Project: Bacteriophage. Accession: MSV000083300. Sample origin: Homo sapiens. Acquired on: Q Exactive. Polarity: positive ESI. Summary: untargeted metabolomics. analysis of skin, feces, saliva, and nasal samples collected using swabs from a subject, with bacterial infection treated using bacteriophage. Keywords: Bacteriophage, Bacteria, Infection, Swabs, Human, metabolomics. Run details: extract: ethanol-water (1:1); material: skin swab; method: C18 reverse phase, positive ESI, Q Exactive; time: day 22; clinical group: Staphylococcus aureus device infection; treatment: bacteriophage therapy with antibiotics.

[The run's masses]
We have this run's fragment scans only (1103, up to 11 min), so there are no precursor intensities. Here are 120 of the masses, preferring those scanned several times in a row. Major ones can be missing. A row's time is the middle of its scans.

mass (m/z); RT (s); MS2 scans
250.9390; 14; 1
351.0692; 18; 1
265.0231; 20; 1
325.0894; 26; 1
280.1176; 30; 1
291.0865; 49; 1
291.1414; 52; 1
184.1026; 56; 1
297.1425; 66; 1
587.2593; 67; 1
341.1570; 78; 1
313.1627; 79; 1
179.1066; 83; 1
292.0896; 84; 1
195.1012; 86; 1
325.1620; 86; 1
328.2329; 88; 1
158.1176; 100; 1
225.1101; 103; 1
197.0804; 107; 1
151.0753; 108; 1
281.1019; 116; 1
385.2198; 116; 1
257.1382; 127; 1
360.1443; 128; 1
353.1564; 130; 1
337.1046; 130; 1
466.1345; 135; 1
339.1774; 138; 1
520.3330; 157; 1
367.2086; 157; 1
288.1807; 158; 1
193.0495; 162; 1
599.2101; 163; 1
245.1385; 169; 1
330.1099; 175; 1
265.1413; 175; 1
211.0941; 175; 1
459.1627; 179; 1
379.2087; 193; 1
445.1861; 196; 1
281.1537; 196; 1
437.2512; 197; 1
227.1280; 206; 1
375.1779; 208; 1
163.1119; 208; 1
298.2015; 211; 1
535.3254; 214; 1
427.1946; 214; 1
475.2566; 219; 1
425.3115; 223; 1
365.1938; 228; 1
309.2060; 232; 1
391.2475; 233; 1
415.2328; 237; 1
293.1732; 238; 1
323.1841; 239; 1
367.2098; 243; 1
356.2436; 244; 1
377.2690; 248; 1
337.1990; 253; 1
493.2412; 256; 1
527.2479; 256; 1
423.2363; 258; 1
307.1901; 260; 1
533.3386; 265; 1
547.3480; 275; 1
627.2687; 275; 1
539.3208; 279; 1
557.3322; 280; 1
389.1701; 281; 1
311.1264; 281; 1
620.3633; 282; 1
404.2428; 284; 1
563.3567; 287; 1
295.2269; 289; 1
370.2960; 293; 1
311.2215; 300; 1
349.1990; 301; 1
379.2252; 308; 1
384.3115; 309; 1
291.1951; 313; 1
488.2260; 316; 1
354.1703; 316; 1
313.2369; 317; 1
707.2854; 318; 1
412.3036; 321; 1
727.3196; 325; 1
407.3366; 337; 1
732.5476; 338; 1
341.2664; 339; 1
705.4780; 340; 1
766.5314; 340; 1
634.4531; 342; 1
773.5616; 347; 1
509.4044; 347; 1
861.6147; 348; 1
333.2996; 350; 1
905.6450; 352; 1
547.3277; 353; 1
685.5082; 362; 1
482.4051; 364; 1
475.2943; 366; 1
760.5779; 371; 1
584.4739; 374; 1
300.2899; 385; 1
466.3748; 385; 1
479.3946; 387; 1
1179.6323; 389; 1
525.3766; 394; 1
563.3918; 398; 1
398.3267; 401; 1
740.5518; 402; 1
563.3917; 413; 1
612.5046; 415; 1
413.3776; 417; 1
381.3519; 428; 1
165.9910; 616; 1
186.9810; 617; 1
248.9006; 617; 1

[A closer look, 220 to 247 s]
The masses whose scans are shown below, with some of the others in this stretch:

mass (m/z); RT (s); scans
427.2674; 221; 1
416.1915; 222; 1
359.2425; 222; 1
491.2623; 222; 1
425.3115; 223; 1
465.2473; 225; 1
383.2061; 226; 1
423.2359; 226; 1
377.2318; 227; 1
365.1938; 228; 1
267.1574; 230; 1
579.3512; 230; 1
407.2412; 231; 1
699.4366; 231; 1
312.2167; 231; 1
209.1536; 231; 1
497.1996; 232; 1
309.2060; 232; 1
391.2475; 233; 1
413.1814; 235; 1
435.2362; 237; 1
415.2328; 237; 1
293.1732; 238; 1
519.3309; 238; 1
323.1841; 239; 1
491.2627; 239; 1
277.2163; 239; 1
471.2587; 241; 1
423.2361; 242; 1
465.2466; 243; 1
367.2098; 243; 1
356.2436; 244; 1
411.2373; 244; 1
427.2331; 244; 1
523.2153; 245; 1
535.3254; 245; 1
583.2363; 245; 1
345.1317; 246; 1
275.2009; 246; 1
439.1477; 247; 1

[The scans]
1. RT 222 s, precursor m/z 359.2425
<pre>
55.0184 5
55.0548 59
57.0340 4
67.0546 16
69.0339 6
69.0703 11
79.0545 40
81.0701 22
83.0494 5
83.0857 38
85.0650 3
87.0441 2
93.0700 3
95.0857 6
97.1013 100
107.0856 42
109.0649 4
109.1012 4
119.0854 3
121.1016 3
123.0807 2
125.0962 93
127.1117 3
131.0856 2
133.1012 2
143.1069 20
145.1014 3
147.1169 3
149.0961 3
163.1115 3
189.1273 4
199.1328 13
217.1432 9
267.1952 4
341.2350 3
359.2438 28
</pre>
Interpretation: Formula C19H34O6 ([M+H]+), rings plus double bonds: 3. No structure assigned.
Fragment ions:
- m/z 55.0184 C3H3O+
- m/z 55.0548 C4H7+
- m/z 57.0340 C3H5O+
- m/z 67.0546 C5H7+
- m/z 69.0339 C4H5O+
- m/z 69.0703 C5H9+
- m/z 79.0545 C6H7+
- m/z 81.0701 C6H9+
- m/z 83.0494 C5H7O+
- m/z 83.0857 C6H11+
- m/z 95.0857 C7H11+
- m/z 97.1013 C7H13+
- m/z 107.0856 C8H11+
- m/z 125.0962 C8H13O+
- m/z 143.1069 C8H15O2+
- m/z 199.1328 C11H19O3+
- m/z 217.1432 C11H21O4+
- m/z 267.1952 C16H27O3+ (loss of C3H8O3)
- m/z 359.2438 C19H35O6+ (precursor)

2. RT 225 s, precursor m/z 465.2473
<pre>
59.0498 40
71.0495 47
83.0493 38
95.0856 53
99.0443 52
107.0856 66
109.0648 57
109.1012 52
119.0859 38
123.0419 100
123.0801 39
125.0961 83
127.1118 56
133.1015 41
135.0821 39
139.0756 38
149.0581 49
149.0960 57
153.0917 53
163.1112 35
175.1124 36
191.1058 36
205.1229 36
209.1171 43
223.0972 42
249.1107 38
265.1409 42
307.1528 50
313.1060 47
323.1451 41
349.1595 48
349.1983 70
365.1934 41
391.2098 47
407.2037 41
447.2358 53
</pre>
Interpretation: Tentative composition C23H38NaO8+. A better scan would help confirm this. (p = 0.61).
Fragment ions:
- m/z 59.0498 C3H7O+
- m/z 71.0495 C4H7O+
- m/z 83.0493 C5H7O+
- m/z 95.0856 C7H11+
- m/z 99.0443 C5H7O2+
- m/z 107.0856 C8H11+
- m/z 109.0648 C7H9O+
- m/z 109.1012 C8H13+
- m/z 119.0859 C9H11+
- m/z 123.0419 C5H8NaO2+
- m/z 123.0801 C8H11O+
- m/z 125.0961 C8H13O+
- m/z 127.1118 C8H15O+
- m/z 133.1015 C10H13+
- m/z 139.0756 C8H11O2+
- m/z 149.0581 C7H10NaO2+
- m/z 149.0960 C10H13O+
- m/z 153.0917 C9H13O2+
- m/z 163.1112 C11H15O+
- m/z 175.1124 C12H15O+
- m/z 191.1058 C12H15O2+
- m/z 205.1229 C13H17O2+
- m/z 209.1171 C12H17O3+
- m/z 223.0972 C12H15O4+
- m/z 249.1107 C12H18NaO4+
- m/z 265.1409 C13H22NaO4+
- m/z 307.1528 C15H24NaO5+
- m/z 349.1983 C18H30NaO5+
- m/z 365.1934 C18H30NaO6+
- m/z 391.2098 C20H32NaO6+ (loss of C3H6O2)
- m/z 407.2037 C20H32NaO7+ (loss of C3H6O)
- m/z 447.2358 C23H36NaO7+ (loss of H2O)

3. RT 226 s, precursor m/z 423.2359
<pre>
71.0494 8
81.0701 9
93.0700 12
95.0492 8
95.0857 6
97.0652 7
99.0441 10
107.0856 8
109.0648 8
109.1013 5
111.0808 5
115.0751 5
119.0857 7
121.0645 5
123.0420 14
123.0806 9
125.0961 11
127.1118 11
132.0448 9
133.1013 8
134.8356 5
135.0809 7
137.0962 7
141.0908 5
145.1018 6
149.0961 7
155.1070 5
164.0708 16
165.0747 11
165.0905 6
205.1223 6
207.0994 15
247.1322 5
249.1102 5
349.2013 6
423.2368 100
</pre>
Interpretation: Tentative composition C21H36NaO7+. A better scan would help confirm this. (p = 0.79).
Fragment ions:
- m/z 71.0494 C4H7O+
- m/z 81.0701 C6H9+
- m/z 93.0700 C7H9+
- m/z 95.0492 C6H7O+
- m/z 95.0857 C7H11+
- m/z 97.0652 C6H9O+
- m/z 99.0441 C5H7O2+
- m/z 107.0856 C8H11+
- m/z 109.0648 C7H9O+
- m/z 109.1013 C8H13+
- m/z 111.0808 C7H11O+
- m/z 115.0751 C6H11O2+
- m/z 119.0857 C9H11+
- m/z 121.0645 C8H9O+
- m/z 123.0420 C5H8NaO2+
- m/z 123.0806 C8H11O+
- m/z 125.0961 C8H13O+
- m/z 127.1118 C8H15O+
- m/z 133.1013 C10H13+
- m/z 135.0809 C9H11O+
- m/z 137.0962 C9H13O+
- m/z 141.0908 C8H13O2+
- m/z 145.1018 C11H13+
- m/z 149.0961 C10H13O+
- m/z 155.1070 C9H15O2+
- m/z 165.0905 C10H13O2+
- m/z 205.1223 C13H17O2+
- m/z 207.0994 C10H16NaO3+
- m/z 249.1102 C12H18NaO4+
- m/z 349.2013 C20H29O5+
- m/z 423.2368 C21H36NaO7+ (precursor)

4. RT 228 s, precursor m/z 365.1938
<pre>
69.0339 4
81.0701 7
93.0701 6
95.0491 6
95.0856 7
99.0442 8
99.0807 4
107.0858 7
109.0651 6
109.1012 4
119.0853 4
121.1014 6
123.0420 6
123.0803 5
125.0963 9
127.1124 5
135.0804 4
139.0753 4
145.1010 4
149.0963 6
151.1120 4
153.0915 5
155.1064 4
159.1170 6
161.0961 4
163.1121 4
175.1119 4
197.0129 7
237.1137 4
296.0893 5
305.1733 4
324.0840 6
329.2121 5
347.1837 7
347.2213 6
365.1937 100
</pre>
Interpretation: C18H30NaO6+; most likely C18H30O6 as [M+Na]+. No structure assigned. (p = 0.97).
Fragment ions:
- m/z 69.0339 C4H5O+
- m/z 81.0701 C6H9+
- m/z 93.0701 C7H9+
- m/z 95.0491 C6H7O+
- m/z 95.0856 C7H11+
- m/z 99.0442 C5H7O2+
- m/z 99.0807 C6H11O+
- m/z 107.0858 C8H11+
- m/z 109.0651 C7H9O+
- m/z 109.1012 C8H13+
- m/z 119.0853 C9H11+
- m/z 121.1014 C9H13+
- m/z 123.0420 C5H8NaO2+
- m/z 123.0803 C8H11O+
- m/z 125.0963 C8H13O+
- m/z 127.1124 C8H15O+
- m/z 135.0804 C9H11O+
- m/z 139.0753 C8H11O2+
- m/z 145.1010 C11H13+
- m/z 149.0963 C10H13O+
- m/z 151.1120 C10H15O+
- m/z 153.0915 C9H13O2+
- m/z 155.1064 C9H15O2+
- m/z 159.1170 C12H15+
- m/z 161.0961 C11H13O+
- m/z 163.1121 C11H15O+
- m/z 175.1119 C12H15O+
- m/z 305.1733 C16H26NaO4+ (loss of C2H4O2)
- m/z 347.1837 C18H28NaO5+ (loss of H2O)
- m/z 365.1937 C18H30NaO6+ (precursor)

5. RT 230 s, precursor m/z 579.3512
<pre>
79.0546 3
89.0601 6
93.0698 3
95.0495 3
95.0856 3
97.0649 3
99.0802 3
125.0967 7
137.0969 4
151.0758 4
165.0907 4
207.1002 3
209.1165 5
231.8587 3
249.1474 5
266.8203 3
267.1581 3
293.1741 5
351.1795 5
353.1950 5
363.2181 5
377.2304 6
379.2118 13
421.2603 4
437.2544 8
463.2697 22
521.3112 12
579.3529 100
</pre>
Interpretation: Low-mass fragments fit 151.0758 C9H11O2+, 125.0967 C8H13O+, 99.0802 C6H11O+, 97.0649 C6H9O+, 95.0856 C7H11+, 95.0495 C6H7O+, 93.0698 C7H9+, 89.0601 C4H9O2+, 79.0546 C6H7+. Possible markers: 89.0601 (polyethylene glycol unit). Formula: undetermined. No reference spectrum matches.

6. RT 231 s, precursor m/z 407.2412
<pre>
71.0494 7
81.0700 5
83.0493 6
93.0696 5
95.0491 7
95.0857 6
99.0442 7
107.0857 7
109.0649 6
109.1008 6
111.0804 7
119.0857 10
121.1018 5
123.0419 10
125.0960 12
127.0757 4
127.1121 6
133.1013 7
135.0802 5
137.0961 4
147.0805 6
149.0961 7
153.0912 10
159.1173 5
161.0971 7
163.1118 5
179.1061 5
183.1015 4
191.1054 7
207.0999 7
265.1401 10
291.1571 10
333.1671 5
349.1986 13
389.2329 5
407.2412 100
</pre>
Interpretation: Tentative composition C21H36NaO6+. A better scan would help confirm this. (p = 0.74).
Fragment ions:
- m/z 71.0494 C4H7O+
- m/z 81.0700 C6H9+
- m/z 83.0493 C5H7O+
- m/z 93.0696 C7H9+
- m/z 95.0491 C6H7O+
- m/z 95.0857 C7H11+
- m/z 99.0442 C5H7O2+
- m/z 107.0857 C8H11+
- m/z 109.0649 C7H9O+
- m/z 109.1008 C8H13+
- m/z 111.0804 C7H11O+
- m/z 119.0857 C9H11+
- m/z 121.1018 C9H13+
- m/z 123.0419 C5H8NaO2+
- m/z 125.0960 C8H13O+
- m/z 127.0757 C7H11O2+
- m/z 127.1121 C8H15O+
- m/z 133.1013 C10H13+
- m/z 135.0802 C9H11O+
- m/z 137.0961 C9H13O+
- m/z 147.0805 C10H11O+
- m/z 149.0961 C10H13O+
- m/z 153.0912 C9H13O2+
- m/z 159.1173 C12H15+
- m/z 161.0971 C11H13O+
- m/z 163.1118 C11H15O+
- m/z 179.1061 C11H15O2+
- m/z 183.1015 C10H15O3+
- m/z 207.0999 C10H16NaO3+
- m/z 291.1571 C15H24NaO4+
- m/z 333.1671 C17H26NaO5+ (loss of C4H10O)
- m/z 349.1986 C18H30NaO5+ (loss of C3H6O)
- m/z 407.2412 C21H36NaO6+ (precursor)

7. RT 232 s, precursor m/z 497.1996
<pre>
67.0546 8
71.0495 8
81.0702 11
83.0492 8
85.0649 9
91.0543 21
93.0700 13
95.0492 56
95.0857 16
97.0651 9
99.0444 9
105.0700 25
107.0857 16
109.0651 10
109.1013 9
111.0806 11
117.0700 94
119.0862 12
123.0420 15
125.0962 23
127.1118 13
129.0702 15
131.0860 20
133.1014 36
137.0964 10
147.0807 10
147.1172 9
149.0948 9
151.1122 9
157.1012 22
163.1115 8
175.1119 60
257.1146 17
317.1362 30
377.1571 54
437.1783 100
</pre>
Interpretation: C22H34NaO11+; most likely C22H34O11 as [M+Na]+. No structure assigned. (p = 0.95).
Fragment ions:
- m/z 67.0546 C5H7+
- m/z 71.0495 C4H7O+
- m/z 81.0702 C6H9+
- m/z 83.0492 C5H7O+
- m/z 85.0649 C5H9O+
- m/z 91.0543 C7H7+
- m/z 93.0700 C7H9+
- m/z 95.0492 C6H7O+
- m/z 95.0857 C7H11+
- m/z 97.0651 C6H9O+
- m/z 99.0444 C5H7O2+
- m/z 105.0700 C8H9+
- m/z 107.0857 C8H11+
- m/z 109.0651 C7H9O+
- m/z 109.1013 C8H13+
- m/z 111.0806 C7H11O+
- m/z 117.0700 C9H9+
- m/z 119.0862 C9H11+
- m/z 123.0420 C5H8NaO2+
- m/z 125.0962 C8H13O+
- m/z 127.1118 C8H15O+
- m/z 129.0702 C10H9+
- m/z 131.0860 C10H11+
- m/z 133.1014 C10H13+
- m/z 137.0964 C9H13O+
- m/z 147.0807 C10H11O+
- m/z 147.1172 C11H15+
- m/z 151.1122 C10H15O+
- m/z 157.1012 C12H13+
- m/z 163.1115 C11H15O+
- m/z 175.1119 C12H15O+
- m/z 257.1146 C14H18NaO3+
- m/z 317.1362 C16H22NaO5+
- m/z 377.1571 C18H26NaO7+
- m/z 437.1783 C20H30NaO9+ (loss of C2H4O2)

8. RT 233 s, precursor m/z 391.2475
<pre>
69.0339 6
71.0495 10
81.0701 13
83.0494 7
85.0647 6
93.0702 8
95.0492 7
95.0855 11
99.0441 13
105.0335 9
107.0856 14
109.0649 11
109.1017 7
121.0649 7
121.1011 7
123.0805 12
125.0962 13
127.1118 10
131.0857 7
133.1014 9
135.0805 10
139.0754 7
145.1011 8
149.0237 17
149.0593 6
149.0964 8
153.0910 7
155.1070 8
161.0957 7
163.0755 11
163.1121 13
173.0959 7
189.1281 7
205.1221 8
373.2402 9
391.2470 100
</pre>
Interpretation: Tentative composition C23H35O5+. (p = 0.88).
Possible structures for C23H34O5 [M+H]+ (probability):
- 0.26 ALFADOLONE (aDOLONE) ACETATE, BP STANDARD, CC(=O)OCC(=O)C1CCC2C3CCC4CC(O)CCC4(C)C3C(=O)CC12C
- 0.74 none of these
Fragment ions:
- m/z 69.0339 C4H5O+
- m/z 71.0495 C4H7O+
- m/z 81.0701 C6H9+
- m/z 83.0494 C5H7O+
- m/z 85.0647 C5H9O+
- m/z 93.0702 C7H9+
- m/z 95.0492 C6H7O+
- m/z 95.0855 C7H11+
- m/z 99.0441 C5H7O2+
- m/z 105.0335 C7H5O+
- m/z 107.0856 C8H11+
- m/z 109.0649 C7H9O+
- m/z 109.1017 C8H13+
- m/z 121.0649 C8H9O+
- m/z 121.1011 C9H13+
- m/z 123.0805 C8H11O+
- m/z 125.0962 C8H13O+
- m/z 127.1118 C8H15O+
- m/z 131.0857 C10H11+
- m/z 133.1014 C10H13+
- m/z 135.0805 C9H11O+
- m/z 139.0754 C8H11O2+
- m/z 145.1011 C11H13+
- m/z 149.0237 C8H5O3+
- m/z 149.0593 C9H9O2+
- m/z 149.0964 C10H13O+
- m/z 153.0910 C9H13O2+
- m/z 155.1070 C9H15O2+
- m/z 161.0957 C11H13O+
- m/z 163.0755 C10H11O2+
- m/z 163.1121 C11H15O+
- m/z 173.0959 C12H13O+
- m/z 189.1281 C13H17O+
- m/z 205.1221 C13H17O2+
- m/z 391.2470 C23H35O5+ (precursor)

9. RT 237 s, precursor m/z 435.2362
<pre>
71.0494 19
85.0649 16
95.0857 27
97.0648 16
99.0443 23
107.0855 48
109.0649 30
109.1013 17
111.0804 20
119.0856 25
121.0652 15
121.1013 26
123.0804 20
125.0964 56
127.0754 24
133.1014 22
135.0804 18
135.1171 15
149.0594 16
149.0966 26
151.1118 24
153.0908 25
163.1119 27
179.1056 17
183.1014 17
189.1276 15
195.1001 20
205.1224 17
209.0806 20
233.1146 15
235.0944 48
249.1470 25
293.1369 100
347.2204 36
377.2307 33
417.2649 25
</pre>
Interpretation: Tentative composition C22H36NaO7+. A better scan would help confirm this. (p = 0.73).
Fragment ions:
- m/z 71.0494 C4H7O+
- m/z 85.0649 C5H9O+
- m/z 95.0857 C7H11+
- m/z 97.0648 C6H9O+
- m/z 99.0443 C5H7O2+
- m/z 107.0855 C8H11+
- m/z 109.0649 C7H9O+
- m/z 109.1013 C8H13+
- m/z 111.0804 C7H11O+
- m/z 119.0856 C9H11+
- m/z 121.0652 C8H9O+
- m/z 121.1013 C9H13+
- m/z 123.0804 C8H11O+
- m/z 125.0964 C8H13O+
- m/z 127.0754 C7H11O2+
- m/z 133.1014 C10H13+
- m/z 135.0804 C9H11O+
- m/z 135.1171 C10H15+
- m/z 149.0594 C9H9O2+
- m/z 149.0966 C10H13O+
- m/z 151.1118 C10H15O+
- m/z 153.0908 C9H13O2+
- m/z 163.1119 C11H15O+
- m/z 183.1014 C10H15O3+
- m/z 189.1276 C13H17O+
- m/z 195.1001 C9H16NaO3+
- m/z 205.1224 C13H17O2+
- m/z 209.0806 C11H13O4+
- m/z 233.1146 C12H18NaO3+
- m/z 235.0944 C11H16NaO4+
- m/z 249.1470 C13H22NaO3+
- m/z 293.1369 C14H22NaO5+
- m/z 347.2204 C19H32NaO4+ (loss of C3H4O3)
- m/z 377.2307 C20H34NaO5+ (loss of C2H2O2)

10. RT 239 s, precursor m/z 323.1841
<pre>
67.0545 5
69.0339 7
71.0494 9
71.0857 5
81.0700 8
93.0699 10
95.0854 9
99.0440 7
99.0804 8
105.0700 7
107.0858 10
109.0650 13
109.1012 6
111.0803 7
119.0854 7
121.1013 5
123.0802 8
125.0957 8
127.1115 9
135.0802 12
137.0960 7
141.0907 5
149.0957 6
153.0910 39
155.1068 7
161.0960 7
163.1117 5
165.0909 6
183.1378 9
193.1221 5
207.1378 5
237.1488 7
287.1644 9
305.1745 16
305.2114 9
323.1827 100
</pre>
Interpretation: Precursor loses H2O to 305.1745. Low-mass fragments fit 163.1117 C11H15O+, 155.1068 C9H15O2+, 141.0907 C8H13O2+, 137.0960 C9H13O+, 135.0802 C9H11O+, 127.1115 C8H15O+, 125.0957 C8H13O+, 123.0802 C8H11O+, 121.1013 C9H13+, 119.0854 C9H11+, 111.0803 C7H11O+, 109.1012 C8H13+, 109.0650 C7H9O+, 107.0858 C8H11+, 105.0700 C8H9+, 99.0804 C6H11O+, 99.0440 C5H7O2+, 95.0854 C7H11+, 93.0699 C7H9+, 81.0700 C6H9+, 71.0857 C5H11+, 71.0494 C4H7O+, 69.0339 C4H5O+, 67.0545 C5H7+. Formula: undetermined. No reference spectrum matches.

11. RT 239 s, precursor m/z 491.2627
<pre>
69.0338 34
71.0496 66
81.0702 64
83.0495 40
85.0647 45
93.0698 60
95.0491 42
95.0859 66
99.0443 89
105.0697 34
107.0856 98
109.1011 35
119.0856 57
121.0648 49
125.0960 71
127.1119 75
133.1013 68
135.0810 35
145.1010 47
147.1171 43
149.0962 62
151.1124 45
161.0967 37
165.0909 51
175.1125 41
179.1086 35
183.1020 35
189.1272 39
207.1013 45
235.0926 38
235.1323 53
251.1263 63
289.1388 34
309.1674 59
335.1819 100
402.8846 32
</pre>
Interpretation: Tentative composition C25H40NaO8+. A better scan would help confirm this. (p = 0.77).
Fragment ions:
- m/z 69.0338 C4H5O+
- m/z 71.0496 C4H7O+
- m/z 81.0702 C6H9+
- m/z 83.0495 C5H7O+
- m/z 85.0647 C5H9O+
- m/z 93.0698 C7H9+
- m/z 95.0491 C6H7O+
- m/z 95.0859 C7H11+
- m/z 99.0443 C5H7O2+
- m/z 105.0697 C8H9+
- m/z 107.0856 C8H11+
- m/z 109.1011 C8H13+
- m/z 119.0856 C9H11+
- m/z 121.0648 C8H9O+
- m/z 125.0960 C8H13O+
- m/z 127.1119 C8H15O+
- m/z 133.1013 C10H13+
- m/z 135.0810 C9H11O+
- m/z 145.1010 C11H13+
- m/z 147.1171 C11H15+
- m/z 149.0962 C10H13O+
- m/z 151.1124 C10H15O+
- m/z 161.0967 C11H13O+
- m/z 165.0909 C10H13O2+
- m/z 175.1125 C12H15O+
- m/z 183.1020 C10H15O3+
- m/z 189.1272 C13H17O+
- m/z 207.1013 C12H15O3+
- m/z 235.1323 C14H19O3+
- m/z 251.1263 C12H20NaO4+
- m/z 309.1674 C15H26NaO5+

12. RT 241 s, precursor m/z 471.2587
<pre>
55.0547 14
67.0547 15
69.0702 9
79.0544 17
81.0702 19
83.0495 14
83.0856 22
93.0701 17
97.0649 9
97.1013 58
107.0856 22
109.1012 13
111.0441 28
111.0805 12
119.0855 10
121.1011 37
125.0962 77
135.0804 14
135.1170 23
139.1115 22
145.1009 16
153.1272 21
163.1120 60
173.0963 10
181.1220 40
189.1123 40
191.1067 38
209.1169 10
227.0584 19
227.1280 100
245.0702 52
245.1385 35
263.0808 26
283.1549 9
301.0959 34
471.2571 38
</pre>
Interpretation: C24H39O9+; most likely C24H38O9 as [M+H]+. No structure assigned. (p = 0.77).
Fragment ions:
- m/z 55.0547 C4H7+
- m/z 67.0547 C5H7+
- m/z 69.0702 C5H9+
- m/z 79.0544 C6H7+
- m/z 81.0702 C6H9+
- m/z 83.0495 C5H7O+
- m/z 83.0856 C6H11+
- m/z 93.0701 C7H9+
- m/z 97.0649 C6H9O+
- m/z 97.1013 C7H13+
- m/z 107.0856 C8H11+
- m/z 109.1012 C8H13+
- m/z 111.0441 C6H7O2+
- m/z 111.0805 C7H11O+
- m/z 119.0855 C9H11+
- m/z 121.1011 C9H13+
- m/z 125.0962 C8H13O+
- m/z 135.0804 C9H11O+
- m/z 135.1170 C10H15+
- m/z 139.1115 C9H15O+
- m/z 145.1009 C11H13+
- m/z 153.1272 C10H17O+
- m/z 163.1120 C11H15O+
- m/z 173.0963 C12H13O+
- m/z 181.1220 C11H17O2+
- m/z 189.1123 C9H17O4+
- m/z 191.1067 C12H15O2+
- m/z 209.1169 C12H17O3+
- m/z 227.1280 C12H19O4+
- m/z 245.1385 C12H21O5+
- m/z 283.1549 C15H23O5+
- m/z 471.2571 C24H39O9+ (precursor)

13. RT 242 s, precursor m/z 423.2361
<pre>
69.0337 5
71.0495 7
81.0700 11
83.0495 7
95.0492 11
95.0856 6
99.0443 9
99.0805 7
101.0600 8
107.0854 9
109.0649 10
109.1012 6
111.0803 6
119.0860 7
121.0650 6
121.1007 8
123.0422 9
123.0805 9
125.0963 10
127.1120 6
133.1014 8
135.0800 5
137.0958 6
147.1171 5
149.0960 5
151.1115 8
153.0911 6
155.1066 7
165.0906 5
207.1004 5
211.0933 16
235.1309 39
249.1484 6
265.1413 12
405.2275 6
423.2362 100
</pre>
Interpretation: C21H36NaO7+; most likely C21H36O7 as [M+Na]+. No structure assigned. (p = 0.88).
Fragment ions:
- m/z 69.0337 C4H5O+
- m/z 71.0495 C4H7O+
- m/z 81.0700 C6H9+
- m/z 83.0495 C5H7O+
- m/z 95.0492 C6H7O+
- m/z 95.0856 C7H11+
- m/z 99.0443 C5H7O2+
- m/z 99.0805 C6H11O+
- m/z 101.0600 C5H9O2+
- m/z 107.0854 C8H11+
- m/z 109.0649 C7H9O+
- m/z 109.1012 C8H13+
- m/z 111.0803 C7H11O+
- m/z 119.0860 C9H11+
- m/z 121.0650 C8H9O+
- m/z 121.1007 C9H13+
- m/z 123.0422 C5H8NaO2+
- m/z 123.0805 C8H11O+
- m/z 125.0963 C8H13O+
- m/z 127.1120 C8H15O+
- m/z 133.1014 C10H13+
- m/z 135.0800 C9H11O+
- m/z 137.0958 C9H13O+
- m/z 147.1171 C11H15+
- m/z 149.0960 C10H13O+
- m/z 151.1115 C10H15O+
- m/z 153.0911 C9H13O2+
- m/z 155.1066 C9H15O2+
- m/z 165.0906 C10H13O2+
- m/z 211.0933 C9H16NaO4+
- m/z 235.1309 C12H20NaO3+
- m/z 249.1484 C15H21O3+
- m/z 265.1413 C13H22NaO4+
- m/z 423.2362 C21H36NaO7+ (precursor)

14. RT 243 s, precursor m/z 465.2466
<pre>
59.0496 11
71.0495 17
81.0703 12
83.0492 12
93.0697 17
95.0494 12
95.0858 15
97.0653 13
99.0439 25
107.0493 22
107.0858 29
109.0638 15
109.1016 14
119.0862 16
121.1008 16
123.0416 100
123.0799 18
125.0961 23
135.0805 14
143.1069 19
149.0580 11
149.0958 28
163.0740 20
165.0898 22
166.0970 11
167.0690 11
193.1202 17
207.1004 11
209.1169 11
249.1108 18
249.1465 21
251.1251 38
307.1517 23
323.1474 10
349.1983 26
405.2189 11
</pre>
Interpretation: Tentative composition C23H38NaO8+. (p = 0.56).
Fragment ions:
- m/z 59.0496 C3H7O+
- m/z 71.0495 C4H7O+
- m/z 81.0703 C6H9+
- m/z 83.0492 C5H7O+
- m/z 93.0697 C7H9+
- m/z 95.0494 C6H7O+
- m/z 95.0858 C7H11+
- m/z 97.0653 C6H9O+
- m/z 99.0439 C5H7O2+
- m/z 107.0493 C7H7O+
- m/z 107.0858 C8H11+
- m/z 109.1016 C8H13+
- m/z 119.0862 C9H11+
- m/z 121.1008 C9H13+
- m/z 123.0416 C5H8NaO2+
- m/z 123.0799 C8H11O+
- m/z 125.0961 C8H13O+
- m/z 135.0805 C9H11O+
- m/z 143.1069 C8H15O2+
- m/z 149.0580 C7H10NaO2+
- m/z 149.0958 C10H13O+
- m/z 163.0740 C8H12NaO2+
- m/z 193.1202 C10H18NaO2+
- m/z 209.1169 C12H17O3+
- m/z 249.1108 C12H18NaO4+
- m/z 249.1465 C13H22NaO3+
- m/z 251.1251 C12H20NaO4+
- m/z 307.1517 C15H24NaO5+
- m/z 323.1474 C15H24NaO6+
- m/z 349.1983 C18H30NaO5+

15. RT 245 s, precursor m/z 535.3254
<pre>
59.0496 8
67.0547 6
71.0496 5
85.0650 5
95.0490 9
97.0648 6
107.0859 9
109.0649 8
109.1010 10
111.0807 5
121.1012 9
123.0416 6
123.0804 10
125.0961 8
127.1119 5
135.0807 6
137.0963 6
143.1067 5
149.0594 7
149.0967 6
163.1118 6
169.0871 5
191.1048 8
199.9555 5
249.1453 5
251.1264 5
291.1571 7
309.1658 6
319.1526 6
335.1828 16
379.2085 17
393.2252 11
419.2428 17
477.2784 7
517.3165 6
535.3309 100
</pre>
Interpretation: Low-mass fragments fit 163.1118 C11H15O+, 149.0967 C10H13O+, 143.1067 C8H15O2+, 137.0963 C9H13O+, 135.0807 C9H11O+, 127.1119 C8H15O+, 125.0961 C8H13O+, 123.0804 C8H11O+, 121.1012 C9H13+, 111.0807 C7H11O+, 109.1010 C8H13+, 109.0649 C7H9O+, 107.0859 C8H11+, 97.0648 C6H9O+, 95.0490 C6H7O+, 85.0650 C5H9O+, 71.0496 C4H7O+, 67.0547 C5H7+, 59.0496 C3H7O+. Formula: undetermined. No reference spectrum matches.

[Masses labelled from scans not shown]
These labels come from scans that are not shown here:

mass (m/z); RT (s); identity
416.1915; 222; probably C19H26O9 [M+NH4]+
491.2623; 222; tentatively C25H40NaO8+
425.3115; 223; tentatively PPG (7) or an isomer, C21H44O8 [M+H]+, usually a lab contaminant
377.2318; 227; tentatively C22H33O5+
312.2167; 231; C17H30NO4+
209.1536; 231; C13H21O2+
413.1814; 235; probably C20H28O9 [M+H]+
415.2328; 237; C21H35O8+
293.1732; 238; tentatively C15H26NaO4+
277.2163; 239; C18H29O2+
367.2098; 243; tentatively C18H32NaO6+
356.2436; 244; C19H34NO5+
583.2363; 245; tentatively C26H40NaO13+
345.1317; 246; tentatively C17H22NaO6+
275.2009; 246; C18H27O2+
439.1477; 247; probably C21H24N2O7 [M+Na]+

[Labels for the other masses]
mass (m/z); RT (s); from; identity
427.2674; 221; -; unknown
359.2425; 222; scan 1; probably C19H34O6 [M+H]+
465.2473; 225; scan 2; tentatively C23H38NaO8+
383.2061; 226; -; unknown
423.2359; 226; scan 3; tentatively C21H36NaO7+
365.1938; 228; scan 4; probably C18H30O6 [M+Na]+
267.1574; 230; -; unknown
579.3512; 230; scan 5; unknown
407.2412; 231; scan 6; tentatively C21H36NaO6+
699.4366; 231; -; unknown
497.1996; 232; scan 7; probably C22H34O11 [M+Na]+
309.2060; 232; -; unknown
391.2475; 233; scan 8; tentatively C23H35O5+
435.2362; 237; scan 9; tentatively C22H36NaO7+
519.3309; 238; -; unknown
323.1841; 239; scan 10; unknown
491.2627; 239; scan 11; tentatively C25H40NaO8+
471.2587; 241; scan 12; probably C24H38O9 [M+H]+
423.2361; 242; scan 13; probably C21H36O7 [M+Na]+
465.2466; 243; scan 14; tentatively C23H38NaO8+
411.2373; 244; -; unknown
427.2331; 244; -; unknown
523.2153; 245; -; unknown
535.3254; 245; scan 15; unknown